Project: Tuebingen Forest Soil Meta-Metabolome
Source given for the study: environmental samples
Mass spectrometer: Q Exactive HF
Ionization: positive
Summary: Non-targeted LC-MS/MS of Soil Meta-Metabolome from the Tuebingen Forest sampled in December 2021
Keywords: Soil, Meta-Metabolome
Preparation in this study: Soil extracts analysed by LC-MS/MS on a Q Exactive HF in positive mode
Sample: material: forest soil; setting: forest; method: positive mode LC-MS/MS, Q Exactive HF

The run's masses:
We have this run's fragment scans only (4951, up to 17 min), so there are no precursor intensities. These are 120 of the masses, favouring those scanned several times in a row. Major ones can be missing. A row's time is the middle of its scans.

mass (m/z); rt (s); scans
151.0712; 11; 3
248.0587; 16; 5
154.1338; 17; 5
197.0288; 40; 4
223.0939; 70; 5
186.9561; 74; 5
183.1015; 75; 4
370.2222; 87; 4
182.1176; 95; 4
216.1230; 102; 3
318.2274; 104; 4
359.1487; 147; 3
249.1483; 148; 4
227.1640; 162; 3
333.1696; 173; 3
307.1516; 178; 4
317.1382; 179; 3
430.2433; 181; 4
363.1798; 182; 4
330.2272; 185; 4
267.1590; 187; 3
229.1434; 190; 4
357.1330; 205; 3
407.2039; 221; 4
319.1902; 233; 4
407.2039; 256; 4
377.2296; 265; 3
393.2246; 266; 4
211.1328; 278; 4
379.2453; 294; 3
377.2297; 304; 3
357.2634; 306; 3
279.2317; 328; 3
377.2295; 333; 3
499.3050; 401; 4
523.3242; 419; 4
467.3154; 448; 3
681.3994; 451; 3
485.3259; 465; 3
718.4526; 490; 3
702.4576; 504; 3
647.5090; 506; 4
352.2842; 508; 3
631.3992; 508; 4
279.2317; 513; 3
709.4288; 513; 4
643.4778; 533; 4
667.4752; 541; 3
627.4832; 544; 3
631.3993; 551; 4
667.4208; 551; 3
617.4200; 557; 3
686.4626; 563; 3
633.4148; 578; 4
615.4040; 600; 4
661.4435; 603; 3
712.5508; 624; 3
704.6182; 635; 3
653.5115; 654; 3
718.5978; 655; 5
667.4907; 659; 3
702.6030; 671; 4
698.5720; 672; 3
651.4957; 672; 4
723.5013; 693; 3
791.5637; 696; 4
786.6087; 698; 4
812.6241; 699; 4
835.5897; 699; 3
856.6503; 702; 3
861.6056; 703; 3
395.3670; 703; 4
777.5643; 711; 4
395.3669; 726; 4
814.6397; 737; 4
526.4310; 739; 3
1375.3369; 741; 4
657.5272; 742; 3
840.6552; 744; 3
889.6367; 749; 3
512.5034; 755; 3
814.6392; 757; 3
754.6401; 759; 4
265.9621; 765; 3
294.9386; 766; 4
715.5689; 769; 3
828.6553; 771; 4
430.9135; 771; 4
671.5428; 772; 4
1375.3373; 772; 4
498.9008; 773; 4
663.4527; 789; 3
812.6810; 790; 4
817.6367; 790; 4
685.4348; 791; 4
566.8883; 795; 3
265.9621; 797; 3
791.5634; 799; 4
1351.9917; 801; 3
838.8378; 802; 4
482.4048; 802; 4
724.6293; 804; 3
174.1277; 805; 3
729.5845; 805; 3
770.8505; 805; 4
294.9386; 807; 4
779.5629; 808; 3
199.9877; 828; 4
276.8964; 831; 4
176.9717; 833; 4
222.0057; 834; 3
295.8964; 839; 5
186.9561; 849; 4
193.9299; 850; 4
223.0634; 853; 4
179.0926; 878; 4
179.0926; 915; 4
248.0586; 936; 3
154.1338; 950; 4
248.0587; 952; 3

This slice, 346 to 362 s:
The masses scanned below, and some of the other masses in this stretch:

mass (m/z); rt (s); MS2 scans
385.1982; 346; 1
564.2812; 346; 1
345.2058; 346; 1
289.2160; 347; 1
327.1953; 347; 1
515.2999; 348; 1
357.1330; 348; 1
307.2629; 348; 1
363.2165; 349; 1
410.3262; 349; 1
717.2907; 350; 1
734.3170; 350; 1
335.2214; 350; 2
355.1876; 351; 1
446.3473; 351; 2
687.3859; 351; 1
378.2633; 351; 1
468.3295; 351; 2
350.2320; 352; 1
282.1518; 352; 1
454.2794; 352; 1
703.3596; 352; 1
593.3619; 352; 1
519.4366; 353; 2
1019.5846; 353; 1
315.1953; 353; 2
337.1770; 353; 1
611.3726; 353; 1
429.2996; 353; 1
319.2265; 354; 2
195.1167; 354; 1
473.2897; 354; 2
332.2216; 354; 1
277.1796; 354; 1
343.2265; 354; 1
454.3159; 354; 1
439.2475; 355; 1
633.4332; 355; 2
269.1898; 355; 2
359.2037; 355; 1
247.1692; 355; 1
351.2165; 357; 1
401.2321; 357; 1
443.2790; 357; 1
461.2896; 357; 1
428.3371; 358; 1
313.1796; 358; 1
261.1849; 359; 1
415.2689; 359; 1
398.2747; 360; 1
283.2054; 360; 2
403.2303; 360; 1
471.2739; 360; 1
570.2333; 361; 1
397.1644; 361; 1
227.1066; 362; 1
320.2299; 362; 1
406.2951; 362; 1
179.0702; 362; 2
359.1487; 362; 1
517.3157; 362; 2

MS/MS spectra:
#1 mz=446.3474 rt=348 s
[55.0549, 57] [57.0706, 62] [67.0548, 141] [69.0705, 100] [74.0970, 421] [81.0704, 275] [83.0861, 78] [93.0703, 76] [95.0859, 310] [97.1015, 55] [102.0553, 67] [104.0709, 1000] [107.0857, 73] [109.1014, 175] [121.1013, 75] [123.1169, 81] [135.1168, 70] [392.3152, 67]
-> Composition C24H48NO6+; not identified further. Confidence 0.97.
Peak formulas, by exact mass:
  109.1014 = C8H13+
  107.0857 = C8H11+
  104.0709 = C4H10NO2+
  102.0553 = C4H8NO2+
  97.1015 = C7H13+
  95.0859 = C7H11+
  93.0703 = C7H9+
  83.0861 = C6H11+
  81.0704 = C6H9+
  74.0970 = C4H12N+
  69.0705 = C5H9+
  67.0548 = C5H7+
  57.0706 = C4H9+
  55.0549 = C4H7+

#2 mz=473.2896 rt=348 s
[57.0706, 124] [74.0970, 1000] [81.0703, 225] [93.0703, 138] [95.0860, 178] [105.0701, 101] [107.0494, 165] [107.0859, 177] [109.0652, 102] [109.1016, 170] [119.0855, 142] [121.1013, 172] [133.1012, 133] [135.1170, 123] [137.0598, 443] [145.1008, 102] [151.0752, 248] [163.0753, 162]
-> Tentative composition C28H41O6+. Confidence 0.68.
Peak formulas, by exact mass:
  163.0753 = C10H11O2+
  151.0752 = C9H11O2+
  137.0598 = C8H9O2+
  119.0855 = C9H11+
  109.1016 = C8H13+
  109.0652 = C7H9O+
  107.0859 = C8H11+
  107.0494 = C7H7O+
  105.0701 = C8H9+
  95.0860 = C7H11+
  93.0703 = C7H9+
  81.0703 = C6H9+
  57.0706 = C4H9+

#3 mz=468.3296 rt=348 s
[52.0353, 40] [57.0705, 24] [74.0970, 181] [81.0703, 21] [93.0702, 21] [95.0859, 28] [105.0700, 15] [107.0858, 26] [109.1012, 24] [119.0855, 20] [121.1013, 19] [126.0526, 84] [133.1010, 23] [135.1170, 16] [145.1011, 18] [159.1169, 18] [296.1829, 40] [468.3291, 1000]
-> Composition C24H47NNaO6+; not identified further. Another ion of the same compound would help confirm this. Confidence 0.95.
Peak formulas, by exact mass:
  468.3291 = precursor
  296.1829 = C14H27NNaO4+
  126.0526 = C4H9NNaO2+
  119.0855 = C9H11+
  109.1012 = C8H13+
  107.0858 = C8H11+
  105.0700 = C8H9+
  95.0859 = C7H11+
  93.0702 = C7H9+
  81.0703 = C6H9+
  74.0970 = C4H12N+
  57.0705 = C4H9+

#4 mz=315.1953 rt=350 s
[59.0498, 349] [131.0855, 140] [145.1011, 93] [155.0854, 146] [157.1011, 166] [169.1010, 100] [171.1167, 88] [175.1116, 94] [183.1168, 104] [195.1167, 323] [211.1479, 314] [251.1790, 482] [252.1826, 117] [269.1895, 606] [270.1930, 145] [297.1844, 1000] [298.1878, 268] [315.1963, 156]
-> Composition C20H27O3+; not identified further. Confidence 1.00. Likely class: Prenol lipids.
Structure candidates for C20H28O4 [M+H-H2O]+, most likely first:
  CC(C)(O)c1ccc2c(c1)C(O)CC1C(C)(C(=O)O)CCCC21C, p=16%
  not listed, p=84%
Peak formulas, by exact mass:
  315.1963 = precursor
  297.1844 = C20H25O2+
  269.1895 = C19H25O+
  251.1790 = C19H23+
  211.1479 = C16H19+
  195.1167 = C15H15+
  183.1168 = C14H15+
  175.1116 = C12H15O+
  169.1010 = C13H13+
  155.0854 = C12H11+
  59.0498 = C3H7O+

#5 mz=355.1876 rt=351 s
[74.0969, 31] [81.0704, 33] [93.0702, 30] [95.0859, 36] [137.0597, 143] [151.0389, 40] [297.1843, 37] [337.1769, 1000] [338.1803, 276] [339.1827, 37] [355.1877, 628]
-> Ion C20H28NaO4+, likely [M+Na]+ of C20H28O4; structure open. Confidence 0.95.
Peak formulas, by exact mass:
  355.1877 = precursor
  337.1769 = C20H26NaO3+
  137.0597 = C8H9O2+

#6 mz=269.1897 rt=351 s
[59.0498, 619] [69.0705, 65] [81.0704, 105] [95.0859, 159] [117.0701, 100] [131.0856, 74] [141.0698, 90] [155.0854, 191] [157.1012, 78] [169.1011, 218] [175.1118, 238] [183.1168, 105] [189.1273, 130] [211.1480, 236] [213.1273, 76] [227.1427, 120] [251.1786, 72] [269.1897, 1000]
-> Composition C19H25O+; not identified further. Confidence 1.00.
Structure candidates for C19H26O2 [M+H-H2O]+, most likely first:
  CC(C)(O)c1ccc2c(c1)C=CC1C(C)(O)CCCC21C (in silico), p=7%
  C=C1CCCC2(C)c3ccc(C(C)(C)O)cc3C(O)CC12 (in silico), p=4%
  not listed, p=89%
Peak formulas, by exact mass:
  269.1897 = precursor
  227.1427 = C16H19O+
  213.1273 = C15H17O+
  211.1480 = C16H19+
  189.1273 = C13H17O+
  183.1168 = C14H15+
  175.1118 = C12H15O+
  169.1011 = C13H13+
  155.0854 = C12H11+
  141.0698 = C11H9+
  117.0701 = C9H9+
  95.0859 = C7H11+
  81.0704 = C6H9+
  69.0705 = C5H9+
  59.0498 = C3H7O+

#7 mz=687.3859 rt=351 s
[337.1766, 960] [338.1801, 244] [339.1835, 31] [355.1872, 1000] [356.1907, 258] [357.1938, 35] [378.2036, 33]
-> Appears at about the same time as scan 5, and together they fit one molecule, C20H28O4, as [M+Na]+ there and [2M+Na]+ here. That would make the ion C40H56NaO8+.

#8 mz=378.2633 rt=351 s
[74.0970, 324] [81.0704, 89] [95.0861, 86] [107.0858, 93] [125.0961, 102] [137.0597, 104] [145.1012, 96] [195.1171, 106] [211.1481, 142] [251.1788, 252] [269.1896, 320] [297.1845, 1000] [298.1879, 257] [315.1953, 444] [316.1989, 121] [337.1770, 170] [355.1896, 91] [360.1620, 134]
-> Composition C22H36NO4+; not identified further. Confidence 0.99. Likely class: Prenol lipids.
Peak formulas, by exact mass:
  315.1953 = C20H27O3+
  297.1845 = C20H25O2+
  269.1896 = C19H25O+
  251.1788 = C19H23+
  195.1171 = C15H15+
  137.0597 = C8H9O2+
  125.0961 = C8H13O+
  107.0858 = C8H11+
  95.0861 = C7H11+
  81.0704 = C6H9+

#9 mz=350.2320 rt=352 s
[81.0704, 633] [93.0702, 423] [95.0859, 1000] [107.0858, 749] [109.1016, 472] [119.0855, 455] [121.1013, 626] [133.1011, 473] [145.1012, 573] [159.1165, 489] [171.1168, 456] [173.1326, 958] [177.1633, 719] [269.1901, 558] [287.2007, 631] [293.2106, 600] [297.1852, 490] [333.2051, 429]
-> Comes out with scan 5, and together they fit one molecule, C20H28O4, as [M+Na]+ there and [M+NH4]+ here. So this ion is probably C20H32NO4+.
Peak formulas, by exact mass:
  297.1852 = C20H25O2+
  293.2106 = C18H29O3+
  287.2007 = C19H27O2+
  269.1901 = C19H25O+
  177.1633 = C13H21+
  119.0855 = C9H11+
  109.1016 = C8H13+
  107.0858 = C8H11+
  95.0859 = C7H11+
  93.0702 = C7H9+
  81.0704 = C6H9+

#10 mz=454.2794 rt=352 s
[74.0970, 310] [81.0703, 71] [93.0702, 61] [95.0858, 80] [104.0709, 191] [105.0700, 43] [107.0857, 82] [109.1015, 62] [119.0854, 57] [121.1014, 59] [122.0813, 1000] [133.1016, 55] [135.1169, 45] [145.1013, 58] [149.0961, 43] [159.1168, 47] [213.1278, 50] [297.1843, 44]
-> Tentative composition C24H40NO7+. Confidence 0.59.
Peak formulas, by exact mass:
  213.1278 = C15H17O+
  122.0813 = C4H12NO3+
  119.0854 = C9H11+
  109.1015 = C8H13+
  107.0857 = C8H11+
  105.0700 = C8H9+
  104.0709 = C4H10NO2+
  95.0858 = C7H11+
  93.0702 = C7H9+
  81.0703 = C6H9+
  74.0970 = C4H12N+

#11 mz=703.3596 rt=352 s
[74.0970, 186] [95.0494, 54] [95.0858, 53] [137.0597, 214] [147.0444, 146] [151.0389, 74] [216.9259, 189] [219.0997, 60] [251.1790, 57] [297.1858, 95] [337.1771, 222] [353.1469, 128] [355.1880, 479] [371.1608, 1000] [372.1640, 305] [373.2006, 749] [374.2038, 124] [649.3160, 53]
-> Comes out with scan 5, and the two masses fit one molecule, C20H28O4, as [M+Na]+ there and [2M+K]+ here. Without that clue: By mass alone: 95.0858 C7H11+, 95.0494 C6H7O+, 74.0970 C4H12N+.

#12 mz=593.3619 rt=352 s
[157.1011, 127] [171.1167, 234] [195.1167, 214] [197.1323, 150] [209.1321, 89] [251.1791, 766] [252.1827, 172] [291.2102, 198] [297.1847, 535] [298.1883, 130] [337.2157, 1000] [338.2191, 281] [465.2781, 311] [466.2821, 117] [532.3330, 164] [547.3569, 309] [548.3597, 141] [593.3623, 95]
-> Possibly a dimer of the ion at 297.1847. Precursor loses CH2O2 to 547.3569.

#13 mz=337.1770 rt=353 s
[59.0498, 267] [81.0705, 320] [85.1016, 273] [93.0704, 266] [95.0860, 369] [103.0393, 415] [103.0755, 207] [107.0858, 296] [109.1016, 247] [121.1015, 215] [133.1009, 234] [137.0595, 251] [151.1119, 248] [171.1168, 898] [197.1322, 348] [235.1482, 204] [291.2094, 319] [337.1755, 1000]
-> By mass alone: 151.1119 C10H15O+, 109.1016 C8H13+, 107.0858 C8H11+, 103.0755 C5H11O2+, 103.0393 C4H7O3+, 95.0860 C7H11+, 93.0704 C7H9+, 85.1016 C6H13+. Ranked ion formulas (unconfirmed): C15H30O6P+ 0.29; C20H26NaO3+ 0.12.

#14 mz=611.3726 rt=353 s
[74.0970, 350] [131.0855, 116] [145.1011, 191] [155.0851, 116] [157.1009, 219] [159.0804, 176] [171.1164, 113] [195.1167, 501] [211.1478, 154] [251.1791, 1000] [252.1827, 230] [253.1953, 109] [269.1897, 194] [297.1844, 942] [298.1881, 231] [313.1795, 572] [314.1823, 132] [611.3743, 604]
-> By mass alone: 159.0804 C11H11O+, 74.0970 C4H12N+.

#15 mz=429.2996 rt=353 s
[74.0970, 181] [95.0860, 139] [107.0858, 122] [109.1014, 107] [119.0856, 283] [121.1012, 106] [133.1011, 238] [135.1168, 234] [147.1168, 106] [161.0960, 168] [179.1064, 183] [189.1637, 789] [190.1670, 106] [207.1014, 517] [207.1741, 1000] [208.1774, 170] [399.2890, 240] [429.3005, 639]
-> Composition C27H41O4+; not identified further. Confidence 1.00.
Peak formulas, by exact mass:
  429.3005 = precursor
  399.2890 = C26H39O3+
  207.1741 = C14H23O+
  207.1014 = C12H15O3+
  189.1637 = C14H21+
  179.1064 = C11H15O2+
  161.0960 = C11H13O+
  119.0856 = C9H11+
  109.1014 = C8H13+
  107.0858 = C8H11+
  95.0860 = C7H11+

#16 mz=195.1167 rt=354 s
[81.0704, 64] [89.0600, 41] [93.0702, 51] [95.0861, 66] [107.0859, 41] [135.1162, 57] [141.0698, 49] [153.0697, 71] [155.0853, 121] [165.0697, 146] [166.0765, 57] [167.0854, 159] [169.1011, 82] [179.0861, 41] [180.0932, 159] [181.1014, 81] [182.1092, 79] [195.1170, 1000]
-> Level 4: C15H15+.
Peak formulas, by exact mass:
  195.1170 = precursor
  182.1092 = C14H14+•
  181.1014 = C14H13+
  180.0932 = C14H12+•
  179.0861 = C14H11+
  169.1011 = C13H13+
  167.0854 = C13H11+
  165.0697 = C13H9+
  155.0853 = C12H11+
  153.0697 = C12H9+
  141.0698 = C11H9+
  107.0859 = C8H11+
  95.0861 = C7H11+
  93.0702 = C7H9+
  81.0704 = C6H9+

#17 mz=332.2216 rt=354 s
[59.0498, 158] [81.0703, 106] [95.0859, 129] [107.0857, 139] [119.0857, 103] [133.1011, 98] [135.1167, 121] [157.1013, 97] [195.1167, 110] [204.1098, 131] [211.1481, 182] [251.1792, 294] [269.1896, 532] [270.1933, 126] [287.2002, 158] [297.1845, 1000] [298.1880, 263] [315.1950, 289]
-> Composition C20H30NO3+; not identified further. Confidence 1.00.
Peak formulas, by exact mass:
  315.1950 = C20H27O3+
  297.1845 = C20H25O2+
  287.2002 = C19H27O2+
  269.1896 = C19H25O+
  251.1792 = C19H23+
  211.1481 = C16H19+
  119.0857 = C9H11+
  107.0857 = C8H11+
  95.0859 = C7H11+
  81.0703 = C6H9+
  59.0498 = C3H7O+

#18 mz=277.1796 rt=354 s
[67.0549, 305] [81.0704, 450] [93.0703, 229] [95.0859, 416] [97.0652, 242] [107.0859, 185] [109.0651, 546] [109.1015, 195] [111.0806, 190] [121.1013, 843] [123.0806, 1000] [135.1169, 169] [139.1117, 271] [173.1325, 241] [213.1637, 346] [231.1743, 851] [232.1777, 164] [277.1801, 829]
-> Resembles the [M+H-H2O]+ spectrum of a known compound (C=C1CCC2C(C)(C(=O)O)CCCC2(C)C1CCC(=CCO)CO, m/z 319.2268); the precursor differs by -C3H6. (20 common, 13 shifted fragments) Ion formula C17H25O3+. Treat the relationship as a lead only.
Peak formulas, by exact mass:
  277.1801 = precursor
  231.1743 = C16H23O+
  213.1637 = C16H21+
  123.0806 = C8H11O+
  109.1015 = C8H13+
  109.0651 = C7H9O+
  107.0859 = C8H11+
  97.0652 = C6H9O+
  95.0859 = C7H11+
  93.0703 = C7H9+
  81.0704 = C6H9+
  67.0549 = C5H7+

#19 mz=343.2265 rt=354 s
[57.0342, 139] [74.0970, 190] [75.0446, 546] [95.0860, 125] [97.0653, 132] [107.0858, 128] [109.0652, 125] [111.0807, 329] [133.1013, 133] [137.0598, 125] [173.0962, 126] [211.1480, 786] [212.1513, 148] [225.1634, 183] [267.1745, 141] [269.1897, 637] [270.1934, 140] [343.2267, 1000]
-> Composition C22H31O3+; not identified further. Confidence 0.99.
Structure candidates for C22H30O3 [M+H]+, most likely first:
  CCC(=O)OC1CCC2C3C=CC4=CC(=O)CCC4(C)C3CCC12C, p=30%
  CC1=CC2C3CCC(=O)C3(C)CCC2C2(C)CC3OCCOC3C=C12, p=9%
  megestrol, CC(=O)C1(O)CCC2C3C=C(C)C4=CC(=O)CCC4(C)C3CCC21C, p=4%
  not listed, p=57%
Peak formulas, by exact mass:
  343.2267 = precursor
  269.1897 = C19H25O+
  267.1745 = C19H23O+
  225.1634 = C17H21+
  211.1480 = C16H19+
  173.0962 = C12H13O+
  137.0598 = C8H9O2+
  111.0807 = C7H11O+
  109.0652 = C7H9O+
  107.0858 = C8H11+
  97.0653 = C6H9O+
  95.0860 = C7H11+
  75.0446 = C3H7O2+
  57.0342 = C3H5O+

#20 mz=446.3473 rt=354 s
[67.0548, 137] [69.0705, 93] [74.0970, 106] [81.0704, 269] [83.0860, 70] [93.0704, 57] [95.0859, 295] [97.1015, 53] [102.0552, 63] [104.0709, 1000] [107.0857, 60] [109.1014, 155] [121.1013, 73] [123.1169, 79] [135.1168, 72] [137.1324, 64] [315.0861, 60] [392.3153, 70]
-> Composition C24H48NO6+; not identified further. Confidence 0.97.
Peak formulas, by exact mass:
  392.3153 = C24H42NO3+
  137.1324 = C10H17+
  109.1014 = C8H13+
  107.0857 = C8H11+
  104.0709 = C4H10NO2+
  102.0552 = C4H8NO2+
  97.1015 = C7H13+
  95.0859 = C7H11+
  93.0704 = C7H9+
  83.0860 = C6H11+
  81.0704 = C6H9+
  74.0970 = C4H12N+
  69.0705 = C5H9+
  67.0548 = C5H7+

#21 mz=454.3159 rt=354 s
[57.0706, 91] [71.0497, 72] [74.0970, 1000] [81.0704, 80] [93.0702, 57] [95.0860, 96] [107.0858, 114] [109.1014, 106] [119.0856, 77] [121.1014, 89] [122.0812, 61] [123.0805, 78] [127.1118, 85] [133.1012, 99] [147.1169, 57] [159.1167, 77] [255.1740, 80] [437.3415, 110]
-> Composition C25H44NO6+; not identified further. Confidence 0.97.
Peak formulas, by exact mass:
  127.1118 = C8H15O+
  123.0805 = C8H11O+
  119.0856 = C9H11+
  109.1014 = C8H13+
  107.0858 = C8H11+
  95.0860 = C7H11+
  93.0702 = C7H9+
  81.0704 = C6H9+
  71.0497 = C4H7O+
  57.0706 = C4H9+

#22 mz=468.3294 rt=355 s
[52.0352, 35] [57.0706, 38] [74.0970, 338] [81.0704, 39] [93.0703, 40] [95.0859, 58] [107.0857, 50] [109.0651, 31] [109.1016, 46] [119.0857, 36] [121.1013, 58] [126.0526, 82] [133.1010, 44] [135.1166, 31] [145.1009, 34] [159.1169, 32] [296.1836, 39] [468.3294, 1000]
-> Composition C24H47NNaO6+; not identified further. Another ion of the same compound would help confirm this. Confidence 0.95.
Peak formulas, by exact mass:
  468.3294 = precursor
  296.1836 = C14H27NNaO4+
  126.0526 = C4H9NNaO2+
  119.0857 = C9H11+
  109.1016 = C8H13+
  109.0651 = C7H9O+
  107.0857 = C8H11+
  95.0859 = C7H11+
  93.0703 = C7H9+
  81.0704 = C6H9+
  74.0970 = C4H12N+
  57.0706 = C4H9+

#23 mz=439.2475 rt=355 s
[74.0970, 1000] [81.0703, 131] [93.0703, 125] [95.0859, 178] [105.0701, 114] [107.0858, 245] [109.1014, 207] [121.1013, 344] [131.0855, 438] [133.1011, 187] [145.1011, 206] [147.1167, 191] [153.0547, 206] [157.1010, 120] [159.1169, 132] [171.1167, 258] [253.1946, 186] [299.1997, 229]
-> Tentative composition C27H35O5+. Confidence 0.83.
Peak formulas, by exact mass:
  253.1946 = C19H25+
  153.0547 = C8H9O3+
  109.1014 = C8H13+
  107.0858 = C8H11+
  105.0701 = C8H9+
  95.0859 = C7H11+
  93.0703 = C7H9+
  81.0703 = C6H9+

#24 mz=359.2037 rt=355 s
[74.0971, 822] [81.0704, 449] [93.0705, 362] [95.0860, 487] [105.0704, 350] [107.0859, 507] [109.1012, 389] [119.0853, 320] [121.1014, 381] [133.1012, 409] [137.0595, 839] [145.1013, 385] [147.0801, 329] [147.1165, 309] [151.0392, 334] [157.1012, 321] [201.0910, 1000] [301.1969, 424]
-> Tentative composition C16H32NaO7+. This scan alone may not settle the call. Confidence 0.89.
Peak formulas, by exact mass:
  151.0392 = C8H7O3+
  147.0801 = C10H11O+
  137.0595 = C8H9O2+
  119.0853 = C9H11+
  109.1012 = C8H13+
  107.0859 = C8H11+
  105.0704 = C8H9+
  95.0860 = C7H11+
  93.0705 = C7H9+
  81.0704 = C6H9+

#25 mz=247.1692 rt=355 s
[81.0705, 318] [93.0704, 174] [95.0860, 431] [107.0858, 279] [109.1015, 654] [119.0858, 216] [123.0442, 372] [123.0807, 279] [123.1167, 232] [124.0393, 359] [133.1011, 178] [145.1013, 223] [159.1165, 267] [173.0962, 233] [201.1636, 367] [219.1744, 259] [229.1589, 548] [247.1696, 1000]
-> Composition C16H23O2+; not identified further. May be an in-source fragment. Confidence 1.00.
Peak formulas, by exact mass:
  247.1696 = precursor
  229.1589 = C16H21O+
  219.1744 = C15H23O+
  201.1636 = C15H21+
  173.0962 = C12H13O+
  123.0807 = C8H11O+
  123.0442 = C7H7O2+
  119.0858 = C9H11+
  109.1015 = C8H13+
  107.0858 = C8H11+
  95.0860 = C7H11+
  93.0704 = C7H9+
  81.0705 = C6H9+

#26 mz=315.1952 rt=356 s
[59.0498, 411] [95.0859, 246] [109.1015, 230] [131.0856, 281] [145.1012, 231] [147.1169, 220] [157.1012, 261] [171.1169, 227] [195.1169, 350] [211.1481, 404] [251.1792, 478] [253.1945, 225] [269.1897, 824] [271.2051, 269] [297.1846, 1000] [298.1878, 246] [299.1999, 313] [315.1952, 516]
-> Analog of 9-hydroxy-7-(2-hydroxypropan-2-yl)-1,4a-dimethyl-2,3,4,9,10,10a-hexahydrophenanthrene-1-carboxylic acid (CC(C)(O)c1ccc2c(c1)C(O)CC1C(C)(C(=O)O)CCCC21C); mass difference -18.0106, -H2O. (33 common, 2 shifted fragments) That gives C20H27O3+. The scaffold is a hypothesis.
Peak formulas, by exact mass:
  315.1952 = precursor
  297.1846 = C20H25O2+
  269.1897 = C19H25O+
  251.1792 = C19H23+
  211.1481 = C16H19+
  195.1169 = C15H15+
  109.1015 = C8H13+
  95.0859 = C7H11+
  59.0498 = C3H7O+

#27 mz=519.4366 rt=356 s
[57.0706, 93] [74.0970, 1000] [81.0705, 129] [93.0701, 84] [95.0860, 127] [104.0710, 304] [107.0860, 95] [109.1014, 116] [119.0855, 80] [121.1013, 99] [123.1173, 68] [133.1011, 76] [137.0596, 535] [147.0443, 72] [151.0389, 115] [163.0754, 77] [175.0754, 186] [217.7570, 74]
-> By mass alone: 151.0389 C8H7O3+, 119.0855 C9H11+, 109.1014 C8H13+, 107.0860 C8H11+, 104.0710 C4H10NO2+, 95.0860 C7H11+, 93.0701 C7H9+, 74.0970 C4H12N+. Ranked ion formulas (unconfirmed): C28H59N2O6+ 0.18.

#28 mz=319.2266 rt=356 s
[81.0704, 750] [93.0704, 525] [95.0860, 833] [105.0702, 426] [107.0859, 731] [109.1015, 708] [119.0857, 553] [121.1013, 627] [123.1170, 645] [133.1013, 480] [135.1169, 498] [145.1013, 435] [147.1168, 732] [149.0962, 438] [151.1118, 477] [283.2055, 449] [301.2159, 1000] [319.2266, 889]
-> Composition C20H31O3+; not identified further. Confidence 1.00.
Peak formulas, by exact mass:
  319.2266 = precursor
  301.2159 = C20H29O2+
  283.2055 = C20H27O+
  151.1118 = C10H15O+
  119.0857 = C9H11+
  109.1015 = C8H13+
  107.0859 = C8H11+
  105.0702 = C8H9+
  95.0860 = C7H11+
  93.0704 = C7H9+
  81.0704 = C6H9+

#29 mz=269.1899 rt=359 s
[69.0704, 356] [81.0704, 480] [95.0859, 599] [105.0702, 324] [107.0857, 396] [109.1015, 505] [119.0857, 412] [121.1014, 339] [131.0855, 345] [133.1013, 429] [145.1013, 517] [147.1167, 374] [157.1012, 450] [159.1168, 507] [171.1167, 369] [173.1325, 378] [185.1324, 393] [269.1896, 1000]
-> Composition C19H25O+; not identified further. Confidence 1.00.
Peak formulas, by exact mass:
  269.1896 = precursor
  185.1324 = C14H17+
  119.0857 = C9H11+
  109.1015 = C8H13+
  107.0857 = C8H11+
  105.0702 = C8H9+
  95.0859 = C7H11+
  81.0704 = C6H9+
  69.0704 = C5H9+

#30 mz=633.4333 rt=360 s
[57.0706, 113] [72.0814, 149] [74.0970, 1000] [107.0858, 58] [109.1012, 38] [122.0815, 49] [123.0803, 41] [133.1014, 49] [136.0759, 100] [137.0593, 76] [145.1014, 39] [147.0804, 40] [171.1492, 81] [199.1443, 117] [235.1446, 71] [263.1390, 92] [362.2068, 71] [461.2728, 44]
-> By mass alone: 171.1492 C9H19N2O+, 136.0759 C8H10NO+, 107.0858 C8H11+.

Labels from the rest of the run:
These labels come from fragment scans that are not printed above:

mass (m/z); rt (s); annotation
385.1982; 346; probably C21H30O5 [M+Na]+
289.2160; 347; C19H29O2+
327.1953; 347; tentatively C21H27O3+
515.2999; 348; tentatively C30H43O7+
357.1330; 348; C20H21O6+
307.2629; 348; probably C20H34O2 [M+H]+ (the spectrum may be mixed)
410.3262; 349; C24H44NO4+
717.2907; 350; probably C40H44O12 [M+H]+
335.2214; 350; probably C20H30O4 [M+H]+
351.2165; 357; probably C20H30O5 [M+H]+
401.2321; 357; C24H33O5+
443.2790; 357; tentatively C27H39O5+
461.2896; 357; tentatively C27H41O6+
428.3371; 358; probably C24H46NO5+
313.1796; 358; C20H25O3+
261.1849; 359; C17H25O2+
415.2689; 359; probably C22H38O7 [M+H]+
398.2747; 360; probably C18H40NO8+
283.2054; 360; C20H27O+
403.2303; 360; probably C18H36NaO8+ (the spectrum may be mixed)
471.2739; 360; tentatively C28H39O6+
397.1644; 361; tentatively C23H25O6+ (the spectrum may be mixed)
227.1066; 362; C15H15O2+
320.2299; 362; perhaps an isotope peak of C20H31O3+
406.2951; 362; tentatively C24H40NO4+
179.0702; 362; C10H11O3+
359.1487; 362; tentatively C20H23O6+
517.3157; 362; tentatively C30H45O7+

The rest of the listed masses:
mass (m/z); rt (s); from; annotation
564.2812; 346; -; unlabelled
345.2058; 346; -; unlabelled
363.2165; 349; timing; probably [M+H]+ of the molecule that gives 385.1982 (C21H30O5)
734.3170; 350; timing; probably [M+NH4]+ of the molecule that gives 717.2907 (C40H44O12)
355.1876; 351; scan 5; probably C20H28O4 [M+Na]+
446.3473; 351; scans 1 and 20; C24H48NO6+
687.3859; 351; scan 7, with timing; probably [2M+Na]+ of the molecule that gives 355.1876 (C20H28O4)
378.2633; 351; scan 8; C22H36NO4+
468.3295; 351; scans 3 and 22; probably C24H47NNaO6+
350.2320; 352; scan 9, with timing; probably [M+NH4]+ of the molecule that gives 355.1876 (C20H28O4)
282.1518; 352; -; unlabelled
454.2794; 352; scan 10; tentatively C24H40NO7+
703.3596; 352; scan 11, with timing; probably [2M+K]+ of the molecule that gives 355.1876 (C20H28O4)
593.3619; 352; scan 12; unlabelled
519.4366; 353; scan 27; unlabelled
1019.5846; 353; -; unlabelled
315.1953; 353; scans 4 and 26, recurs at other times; C20H27O3+ (perhaps background, or a peak's tail)
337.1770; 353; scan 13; unlabelled
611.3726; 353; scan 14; unlabelled
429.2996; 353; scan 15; C27H41O4+
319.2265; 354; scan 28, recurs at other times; C20H31O3+ (perhaps background, or a peak's tail)
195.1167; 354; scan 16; C15H15+
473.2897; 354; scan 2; tentatively C28H41O6+
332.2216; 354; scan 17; C20H30NO3+
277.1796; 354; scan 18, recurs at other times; C17H25O3+ (perhaps background, or a peak's tail)
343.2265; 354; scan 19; C22H31O3+
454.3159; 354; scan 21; C25H44NO6+
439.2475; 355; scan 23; tentatively C27H35O5+
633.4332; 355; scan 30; unlabelled
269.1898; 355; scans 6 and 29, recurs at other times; C19H25O+ (perhaps background, or a peak's tail)
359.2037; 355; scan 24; tentatively C16H32NaO7+
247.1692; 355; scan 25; C16H23O2+
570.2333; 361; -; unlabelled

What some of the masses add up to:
- At 346 s, 2 masses probably come from one molecule, C21H30O5: 385.1982 [M+Na]+ and 363.2165 [M+H]+.
- At 350 s, 2 masses probably come from one molecule, C40H44O12: 717.2907 [M+H]+ and 734.3170 [M+NH4]+.
- At 351 s, 4 masses probably come from one molecule, C20H28O4: 355.1876 [M+Na]+, 350.2320 [M+NH4]+, 687.3859 [2M+Na]+ and 703.3596 [2M+K]+.